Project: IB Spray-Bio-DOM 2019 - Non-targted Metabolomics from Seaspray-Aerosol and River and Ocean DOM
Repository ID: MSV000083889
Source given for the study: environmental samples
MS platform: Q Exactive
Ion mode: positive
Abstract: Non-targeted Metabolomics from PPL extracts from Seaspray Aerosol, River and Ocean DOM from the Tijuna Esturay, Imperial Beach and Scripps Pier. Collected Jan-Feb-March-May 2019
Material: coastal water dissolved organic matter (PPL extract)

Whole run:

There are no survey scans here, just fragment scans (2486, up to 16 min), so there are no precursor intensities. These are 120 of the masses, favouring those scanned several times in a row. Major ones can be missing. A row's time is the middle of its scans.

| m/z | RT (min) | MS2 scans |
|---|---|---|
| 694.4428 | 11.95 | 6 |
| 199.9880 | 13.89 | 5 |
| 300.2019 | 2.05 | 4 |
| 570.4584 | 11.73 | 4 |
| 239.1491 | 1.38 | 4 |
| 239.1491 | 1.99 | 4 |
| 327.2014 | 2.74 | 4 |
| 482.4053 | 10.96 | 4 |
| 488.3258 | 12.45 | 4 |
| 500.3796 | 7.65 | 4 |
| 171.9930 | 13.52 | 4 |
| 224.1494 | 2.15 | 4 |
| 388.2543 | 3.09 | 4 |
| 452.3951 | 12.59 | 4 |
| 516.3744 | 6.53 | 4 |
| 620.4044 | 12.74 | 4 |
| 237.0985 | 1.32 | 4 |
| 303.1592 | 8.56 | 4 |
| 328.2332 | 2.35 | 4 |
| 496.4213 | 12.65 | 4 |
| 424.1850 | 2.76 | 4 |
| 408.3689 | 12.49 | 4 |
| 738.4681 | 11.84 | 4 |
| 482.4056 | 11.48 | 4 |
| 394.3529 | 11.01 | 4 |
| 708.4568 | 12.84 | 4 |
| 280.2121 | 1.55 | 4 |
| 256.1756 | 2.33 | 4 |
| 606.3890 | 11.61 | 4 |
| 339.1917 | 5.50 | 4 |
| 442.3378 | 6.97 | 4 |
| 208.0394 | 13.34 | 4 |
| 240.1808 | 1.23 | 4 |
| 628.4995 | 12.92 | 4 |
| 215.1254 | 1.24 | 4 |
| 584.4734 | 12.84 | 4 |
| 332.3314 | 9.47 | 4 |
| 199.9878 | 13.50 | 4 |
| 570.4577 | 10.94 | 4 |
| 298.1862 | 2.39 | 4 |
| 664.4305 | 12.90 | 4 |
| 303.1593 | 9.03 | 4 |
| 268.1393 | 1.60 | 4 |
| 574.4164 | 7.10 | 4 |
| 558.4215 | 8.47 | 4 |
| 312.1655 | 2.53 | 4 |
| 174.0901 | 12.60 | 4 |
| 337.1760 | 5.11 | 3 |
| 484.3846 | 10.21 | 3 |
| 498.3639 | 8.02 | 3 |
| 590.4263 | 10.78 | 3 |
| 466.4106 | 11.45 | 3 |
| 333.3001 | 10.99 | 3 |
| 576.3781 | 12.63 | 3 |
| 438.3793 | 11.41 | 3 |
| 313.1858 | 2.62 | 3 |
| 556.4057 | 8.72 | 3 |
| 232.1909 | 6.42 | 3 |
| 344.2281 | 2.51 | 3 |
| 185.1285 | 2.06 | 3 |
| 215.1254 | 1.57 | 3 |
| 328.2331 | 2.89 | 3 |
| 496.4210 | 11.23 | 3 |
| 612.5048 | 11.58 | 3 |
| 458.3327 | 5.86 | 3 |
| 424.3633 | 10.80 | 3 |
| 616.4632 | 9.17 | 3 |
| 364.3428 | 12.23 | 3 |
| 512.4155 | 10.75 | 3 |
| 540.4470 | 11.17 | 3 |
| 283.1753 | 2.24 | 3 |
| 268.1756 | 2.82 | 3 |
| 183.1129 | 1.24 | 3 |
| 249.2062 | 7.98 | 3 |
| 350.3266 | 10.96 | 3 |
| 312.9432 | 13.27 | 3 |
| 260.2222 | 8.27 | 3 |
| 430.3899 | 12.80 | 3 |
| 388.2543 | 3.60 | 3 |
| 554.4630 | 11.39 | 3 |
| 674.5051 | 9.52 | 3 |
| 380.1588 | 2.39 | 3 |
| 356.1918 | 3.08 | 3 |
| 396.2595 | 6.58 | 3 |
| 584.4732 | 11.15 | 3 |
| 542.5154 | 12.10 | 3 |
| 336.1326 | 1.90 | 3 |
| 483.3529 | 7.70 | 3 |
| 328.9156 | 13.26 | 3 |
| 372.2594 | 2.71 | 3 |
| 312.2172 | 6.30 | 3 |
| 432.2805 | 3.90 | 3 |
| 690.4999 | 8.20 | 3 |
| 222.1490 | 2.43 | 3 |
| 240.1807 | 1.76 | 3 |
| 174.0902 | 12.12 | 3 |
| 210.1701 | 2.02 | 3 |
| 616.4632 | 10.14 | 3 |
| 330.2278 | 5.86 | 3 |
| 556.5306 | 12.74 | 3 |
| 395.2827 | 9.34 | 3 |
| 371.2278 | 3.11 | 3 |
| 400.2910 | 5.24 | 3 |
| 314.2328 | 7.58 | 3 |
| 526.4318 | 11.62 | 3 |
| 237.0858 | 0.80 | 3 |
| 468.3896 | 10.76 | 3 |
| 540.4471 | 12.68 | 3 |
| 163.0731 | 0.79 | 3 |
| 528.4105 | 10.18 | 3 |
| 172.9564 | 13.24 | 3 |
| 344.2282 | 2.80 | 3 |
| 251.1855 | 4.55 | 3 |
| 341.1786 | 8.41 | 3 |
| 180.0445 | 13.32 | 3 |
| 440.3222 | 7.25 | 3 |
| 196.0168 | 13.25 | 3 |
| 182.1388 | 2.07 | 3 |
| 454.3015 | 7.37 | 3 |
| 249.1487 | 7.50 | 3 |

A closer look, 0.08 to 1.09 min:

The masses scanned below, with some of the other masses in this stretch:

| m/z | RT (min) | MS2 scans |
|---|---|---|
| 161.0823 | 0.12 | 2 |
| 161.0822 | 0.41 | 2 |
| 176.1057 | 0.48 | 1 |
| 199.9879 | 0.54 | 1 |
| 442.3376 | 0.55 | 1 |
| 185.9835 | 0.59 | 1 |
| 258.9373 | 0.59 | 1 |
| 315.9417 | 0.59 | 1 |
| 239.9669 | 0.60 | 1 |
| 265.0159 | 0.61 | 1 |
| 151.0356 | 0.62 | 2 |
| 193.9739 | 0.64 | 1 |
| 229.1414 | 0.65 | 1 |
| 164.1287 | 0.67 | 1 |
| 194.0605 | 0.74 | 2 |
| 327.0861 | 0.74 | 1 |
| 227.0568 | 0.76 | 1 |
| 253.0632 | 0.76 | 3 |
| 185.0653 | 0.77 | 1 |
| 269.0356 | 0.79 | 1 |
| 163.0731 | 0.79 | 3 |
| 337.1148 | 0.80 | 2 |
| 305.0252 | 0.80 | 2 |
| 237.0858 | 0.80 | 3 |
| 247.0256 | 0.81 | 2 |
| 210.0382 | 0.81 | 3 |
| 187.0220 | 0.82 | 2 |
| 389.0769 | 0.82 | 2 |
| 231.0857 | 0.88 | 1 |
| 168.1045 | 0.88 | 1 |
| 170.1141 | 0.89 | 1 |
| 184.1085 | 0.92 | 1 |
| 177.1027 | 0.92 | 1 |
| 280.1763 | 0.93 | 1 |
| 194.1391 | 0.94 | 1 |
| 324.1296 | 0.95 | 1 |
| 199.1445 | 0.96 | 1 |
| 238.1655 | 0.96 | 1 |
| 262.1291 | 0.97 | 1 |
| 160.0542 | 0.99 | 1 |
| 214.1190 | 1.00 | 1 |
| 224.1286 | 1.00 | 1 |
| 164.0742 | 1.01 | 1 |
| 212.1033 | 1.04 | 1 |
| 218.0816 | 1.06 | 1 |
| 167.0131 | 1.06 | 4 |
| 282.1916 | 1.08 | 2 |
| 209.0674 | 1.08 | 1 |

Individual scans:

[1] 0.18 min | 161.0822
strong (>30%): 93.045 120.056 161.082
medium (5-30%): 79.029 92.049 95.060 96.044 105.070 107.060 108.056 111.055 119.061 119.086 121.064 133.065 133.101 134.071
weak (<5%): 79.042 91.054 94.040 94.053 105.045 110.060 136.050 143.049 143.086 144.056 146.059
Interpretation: The ion is C8H9N4+. Estimated probability 0.97.
Peak assignments: 161.082 C8H9N4+ (precursor); 134.071 C7H8N3+ (HCN lost); 121.064 C6H7N3+•; 120.056 C6H6N3+ (C2H3N lost); 119.061 C7H7N2+ (CH2N2 lost); 108.056 C5H6N3+ (C3H3N lost); 107.060 C6H7N2+ (C2H2N2 lost); 95.060 C5H7N2+ (C3H2N2 lost); 93.045 C5H5N2+ (C3H4N2 lost); 92.049 C6H6N+ (C2H3N3 lost); 79.029 C4H3N2+ (C4H6N2 lost)

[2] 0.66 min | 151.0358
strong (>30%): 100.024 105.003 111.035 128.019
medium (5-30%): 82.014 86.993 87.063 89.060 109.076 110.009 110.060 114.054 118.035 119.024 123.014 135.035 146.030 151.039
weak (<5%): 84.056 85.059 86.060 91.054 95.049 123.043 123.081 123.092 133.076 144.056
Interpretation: Likely magnesium adduct ion: MgC5H7N2O2+. A better scan would help confirm this. Estimated probability 0.72.

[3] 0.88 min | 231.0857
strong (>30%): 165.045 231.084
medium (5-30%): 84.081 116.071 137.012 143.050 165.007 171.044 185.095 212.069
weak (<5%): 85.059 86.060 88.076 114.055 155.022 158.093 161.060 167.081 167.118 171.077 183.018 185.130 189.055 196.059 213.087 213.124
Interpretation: Fragments with one fitting formula: 84.081 C5H10N+. Formula: undetermined. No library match.

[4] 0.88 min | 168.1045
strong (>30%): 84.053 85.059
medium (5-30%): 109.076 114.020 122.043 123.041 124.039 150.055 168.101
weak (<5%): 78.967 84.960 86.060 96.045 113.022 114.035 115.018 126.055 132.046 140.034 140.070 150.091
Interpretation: Formula: undetermined. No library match.

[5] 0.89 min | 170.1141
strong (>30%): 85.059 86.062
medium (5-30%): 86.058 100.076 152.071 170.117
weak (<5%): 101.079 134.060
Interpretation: Formula: undetermined. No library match.

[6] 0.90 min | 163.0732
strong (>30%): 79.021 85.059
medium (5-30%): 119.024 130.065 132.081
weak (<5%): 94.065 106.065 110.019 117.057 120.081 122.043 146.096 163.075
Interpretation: Formula: undetermined. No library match.

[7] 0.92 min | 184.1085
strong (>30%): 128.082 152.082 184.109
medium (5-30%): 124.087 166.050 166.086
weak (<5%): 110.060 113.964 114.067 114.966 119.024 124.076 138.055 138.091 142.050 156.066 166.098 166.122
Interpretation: Ion C8H14N3O2+, likely [M+H]+ of C8H13N3O2; structure open. Estimated probability 0.82.
Peak assignments: 184.109 C8H14N3O2+ (precursor); 152.082 C7H10N3O+ (CH4O lost); 128.082 C5H10N3O+ (C3H4O lost); 124.087 C6H10N3+ (C2H4O2 lost); 124.076 C7H10NO+ (CH4N2O lost)

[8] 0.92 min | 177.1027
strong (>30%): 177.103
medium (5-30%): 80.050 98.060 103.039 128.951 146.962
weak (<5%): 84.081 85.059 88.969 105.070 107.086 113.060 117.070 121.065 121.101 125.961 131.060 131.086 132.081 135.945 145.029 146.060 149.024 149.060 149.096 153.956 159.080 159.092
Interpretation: [M+H]+ of C10H12N2O; a weak lead is cotinine, CN1C(=O)CCC1c1cccnc1 or something close to it.

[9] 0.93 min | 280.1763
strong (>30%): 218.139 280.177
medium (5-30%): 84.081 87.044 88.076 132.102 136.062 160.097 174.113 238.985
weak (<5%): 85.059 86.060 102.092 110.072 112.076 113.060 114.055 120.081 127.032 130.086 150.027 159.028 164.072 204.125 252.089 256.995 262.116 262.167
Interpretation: Formula candidates: C12H26NO6+, score 0.66. Assuming C12H26NO6+: assigned ions: 218.139 C10H20NO4+, 174.113 C8H16NO3+, 164.072 C9H10NO2+, 160.097 C7H14NO3+, 132.102 C6H14NO2+, 130.086 C6H12NO2+, 120.081 C8H10N+, 114.055 C5H8NO2+, 113.060 C6H9O2+, 112.076 C6H10NO+, 102.092 C5H12NO+, 88.076 C4H10NO+, 87.044 C4H7O2+, 86.060 C4H8NO+, 84.081 C5H10N+. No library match.

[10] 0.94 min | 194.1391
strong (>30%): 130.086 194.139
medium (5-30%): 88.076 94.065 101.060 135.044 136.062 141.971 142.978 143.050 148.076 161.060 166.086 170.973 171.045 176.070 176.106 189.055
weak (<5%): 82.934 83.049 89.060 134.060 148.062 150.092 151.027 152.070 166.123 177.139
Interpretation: Best ion formula, uncertain: C8H20NO4+.

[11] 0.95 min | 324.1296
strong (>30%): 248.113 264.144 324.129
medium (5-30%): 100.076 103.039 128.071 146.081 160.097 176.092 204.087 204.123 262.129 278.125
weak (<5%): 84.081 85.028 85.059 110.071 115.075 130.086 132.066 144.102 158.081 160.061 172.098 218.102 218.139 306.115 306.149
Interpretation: Ion C12H22NO9+, likely [M+H]+ of C12H21NO9; structure open. Estimated probability 0.76.
Peak assignments: 324.129 C12H22NO9+ (precursor); 278.125 C11H20NO7+ (CH2O2 lost); 262.129 C11H20NO6+ (CH2O3 lost); 248.113 C10H18NO6+ (C2H4O3 lost); 218.139 C10H20NO4+; 204.123 C9H18NO4+; 204.087 C8H14NO5+; 176.092 C7H14NO4+; 160.097 C7H14NO3+; 160.061 C6H10NO4+; 146.081 C6H12NO3+; 144.102 C7H14NO2+; 132.066 C5H10NO3+; 128.071 C6H10NO2+; 115.075 C6H11O2+; 103.039 C4H7O3+; 100.076 C5H10NO+; 84.081 C5H10N+

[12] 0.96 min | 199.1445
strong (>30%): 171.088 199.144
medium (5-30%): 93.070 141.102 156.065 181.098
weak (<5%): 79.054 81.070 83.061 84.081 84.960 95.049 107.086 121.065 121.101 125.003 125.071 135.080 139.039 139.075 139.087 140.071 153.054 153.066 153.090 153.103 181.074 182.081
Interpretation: Precursor loses C2H6O to 153.103. Fragments with one fitting formula: 153.103 C8H13N2O+, 141.102 C7H13N2O+, 140.071 C7H10NO2+, 139.087 C7H11N2O+, 125.071 C6H9N2O+, 121.101 C9H13+, 107.086 C8H11+, 95.049 C6H7O+, 93.070 C7H9+, 84.081 C5H10N+, 83.061 C4H7N2+, 81.070 C6H9+, 79.054 C6H7+. Formula: undetermined. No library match.

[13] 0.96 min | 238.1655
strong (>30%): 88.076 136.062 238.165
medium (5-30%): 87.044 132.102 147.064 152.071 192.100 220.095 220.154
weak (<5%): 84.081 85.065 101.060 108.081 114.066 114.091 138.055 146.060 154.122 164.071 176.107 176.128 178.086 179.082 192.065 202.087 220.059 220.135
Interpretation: Ion C10H24NO5+, likely [M+H]+ of C10H23NO5; structure open. Estimated probability 0.87.
Peak assignments: 238.165 C10H24NO5+ (precursor); 220.154 C10H22NO4+ (H2O lost); 176.128 C8H18NO3+ (C2H6O2 lost); 132.102 C6H14NO2+; 101.060 C5H9O2+; 88.076 C4H10NO+; 87.044 C4H7O2+; 84.081 C5H10N+
Ranked candidates for C10H23NO5 [M+H]+: OCCOCCOCCN(CCO)CCO (0.08); OCCNCCOCCOCCOCCO (0.05); none of these (0.87)

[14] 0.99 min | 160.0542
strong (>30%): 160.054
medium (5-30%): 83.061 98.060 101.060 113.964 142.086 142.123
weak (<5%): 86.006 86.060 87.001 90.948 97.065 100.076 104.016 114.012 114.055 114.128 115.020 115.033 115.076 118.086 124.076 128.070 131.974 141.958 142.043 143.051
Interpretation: Precursor loses H2O to 142.043, CH3NO to 115.033, C2H6O to 114.012. Fragments with one fitting formula: 124.076 C7H10NO+, 115.076 C6H11O2+, 101.060 C5H9O2+, 100.076 C5H10NO+, 98.060 C5H8NO+, 86.060 C4H8NO+, 83.061 C4H7N2+. Formula: undetermined. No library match.

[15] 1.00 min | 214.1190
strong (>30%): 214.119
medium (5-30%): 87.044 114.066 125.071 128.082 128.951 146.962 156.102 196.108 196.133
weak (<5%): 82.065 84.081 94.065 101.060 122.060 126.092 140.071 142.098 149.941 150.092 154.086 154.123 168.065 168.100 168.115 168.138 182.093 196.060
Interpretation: Ion C9H16N3O3+, likely [M+H]+ of C9H15N3O3; structure open. Estimated probability 0.81.
Peak assignments: 214.119 C9H16N3O3+ (precursor); 196.108 C9H14N3O2+ (H2O lost); 182.093 C8H12N3O2+ (CH4O lost); 168.065 C8H10NO3+ (CH6N2 lost); 156.102 C8H14NO2+ (CH2N2O lost); 154.086 C8H12NO2+ (CH4N2O lost); 142.098 C6H12N3O+ (C3H4O2 lost); 140.071 C7H10NO2+ (C2H6N2O lost); 128.082 C5H10N3O+ (C4H6O2 lost); 126.092 C7H12NO+ (C2H4N2O2 lost); 125.071 C6H9N2O+ (C3H7NO2 lost); 122.060 C7H8NO+ (C2H8N2O2 lost); 114.066 C4H8N3O+; 101.060 C5H9O2+; 94.065 C6H8N+; 87.044 C4H7O2+; 84.081 C5H10N+; 82.065 C5H8N+

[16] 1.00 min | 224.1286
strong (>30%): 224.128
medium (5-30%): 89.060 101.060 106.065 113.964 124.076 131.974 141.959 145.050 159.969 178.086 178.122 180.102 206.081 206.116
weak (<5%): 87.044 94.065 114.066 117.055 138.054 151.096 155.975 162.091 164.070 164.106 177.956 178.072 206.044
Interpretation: The ion is C12H18NO3+. A better scan would help confirm this.

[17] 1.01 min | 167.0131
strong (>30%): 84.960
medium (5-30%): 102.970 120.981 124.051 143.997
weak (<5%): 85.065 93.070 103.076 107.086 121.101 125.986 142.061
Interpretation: Reads as inorganic or metal-containing ion. A better scan would help confirm this. Estimated probability 0.78.

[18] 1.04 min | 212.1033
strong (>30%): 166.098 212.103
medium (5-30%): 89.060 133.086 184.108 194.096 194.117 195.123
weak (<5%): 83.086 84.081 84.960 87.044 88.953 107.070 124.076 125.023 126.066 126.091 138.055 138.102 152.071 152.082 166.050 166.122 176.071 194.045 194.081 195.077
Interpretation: Ion C9H14N3O3+, likely [M+H]+ of C9H13N3O3; structure open. Estimated probability 0.77.
Peak assignments: 212.103 C9H14N3O3+ (precursor); 195.077 C9H11N2O3+ (NH3 lost); 184.108 C8H14N3O2+ (CO lost); 166.098 C8H12N3O+ (CH2O2 lost); 166.050 C8H8NO3+ (CH6N2 lost); 152.082 C7H10N3O+ (C2H4O2 lost); 152.071 C8H10NO2+ (CH4N2O lost); 138.102 C7H12N3+ (C2H2O3 lost); 138.055 C7H8NO2+ (C2H6N2O lost); 126.091 C7H12NO+ (C2H2N2O2 lost); 126.066 C5H8N3O+ (C4H6O2 lost); 125.023 C6H5O3+ (C3H9N3 lost); 124.076 C7H10NO+ (C2H4N2O2 lost); 107.070 C4H11O3+; 89.060 C4H9O2+; 87.044 C4H7O2+; 84.081 C5H10N+; 83.086 C6H11+

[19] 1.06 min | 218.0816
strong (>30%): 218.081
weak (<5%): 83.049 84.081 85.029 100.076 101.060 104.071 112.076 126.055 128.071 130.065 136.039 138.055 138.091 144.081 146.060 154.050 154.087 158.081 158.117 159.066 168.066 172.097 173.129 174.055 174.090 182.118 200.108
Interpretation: The ion is C12H12NO3+. A better scan would help confirm this.

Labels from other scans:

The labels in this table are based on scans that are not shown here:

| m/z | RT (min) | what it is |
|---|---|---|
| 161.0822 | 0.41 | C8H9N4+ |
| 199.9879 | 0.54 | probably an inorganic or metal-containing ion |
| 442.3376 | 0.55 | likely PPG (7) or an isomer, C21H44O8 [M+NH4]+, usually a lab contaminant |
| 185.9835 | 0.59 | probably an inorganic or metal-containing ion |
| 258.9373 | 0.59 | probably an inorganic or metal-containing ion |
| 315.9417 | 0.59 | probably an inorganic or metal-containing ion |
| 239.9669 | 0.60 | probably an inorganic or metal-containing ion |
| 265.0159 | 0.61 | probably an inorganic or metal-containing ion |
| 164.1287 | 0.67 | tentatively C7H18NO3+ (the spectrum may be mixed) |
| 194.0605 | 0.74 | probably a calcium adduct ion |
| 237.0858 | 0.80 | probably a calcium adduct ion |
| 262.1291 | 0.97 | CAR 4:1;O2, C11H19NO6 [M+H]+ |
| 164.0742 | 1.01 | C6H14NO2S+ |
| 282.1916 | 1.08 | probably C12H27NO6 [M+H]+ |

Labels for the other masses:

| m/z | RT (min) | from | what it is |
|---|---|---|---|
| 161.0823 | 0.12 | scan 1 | C8H9N4+ |
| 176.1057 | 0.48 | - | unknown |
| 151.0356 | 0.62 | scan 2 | probably a magnesium adduct ion |
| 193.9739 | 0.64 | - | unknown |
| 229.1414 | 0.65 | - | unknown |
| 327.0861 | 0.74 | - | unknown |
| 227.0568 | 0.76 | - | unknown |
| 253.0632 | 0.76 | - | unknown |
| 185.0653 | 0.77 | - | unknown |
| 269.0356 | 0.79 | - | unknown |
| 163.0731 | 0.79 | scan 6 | unknown |
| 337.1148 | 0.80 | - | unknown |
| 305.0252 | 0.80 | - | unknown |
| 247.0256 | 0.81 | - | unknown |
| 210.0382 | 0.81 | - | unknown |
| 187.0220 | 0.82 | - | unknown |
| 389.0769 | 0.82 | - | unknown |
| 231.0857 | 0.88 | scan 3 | unknown |
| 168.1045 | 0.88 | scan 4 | unknown |
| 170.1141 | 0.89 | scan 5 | unknown |
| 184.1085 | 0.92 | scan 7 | probably C8H13N3O2 [M+H]+ |
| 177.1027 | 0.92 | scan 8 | tentatively cotinine or an isomer, C10H12N2O [M+H]+ |
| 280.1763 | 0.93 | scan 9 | unknown |
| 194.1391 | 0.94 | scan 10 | tentatively C8H20NO4+ |
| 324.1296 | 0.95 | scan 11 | probably C12H21NO9 [M+H]+ |
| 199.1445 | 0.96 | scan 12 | unknown |
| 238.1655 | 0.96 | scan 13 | probably C10H23NO5 [M+H]+ |
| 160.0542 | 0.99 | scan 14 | unknown |
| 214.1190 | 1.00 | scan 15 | probably C9H15N3O3 [M+H]+ |
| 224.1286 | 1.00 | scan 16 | probably C12H18NO3+ |
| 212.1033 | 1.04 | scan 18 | probably C9H13N3O3 [M+H]+ |
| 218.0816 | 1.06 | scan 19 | probably C12H12NO3+ |
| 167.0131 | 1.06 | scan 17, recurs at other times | probably an inorganic or metal-containing ion (perhaps background, or a peak's tail) |
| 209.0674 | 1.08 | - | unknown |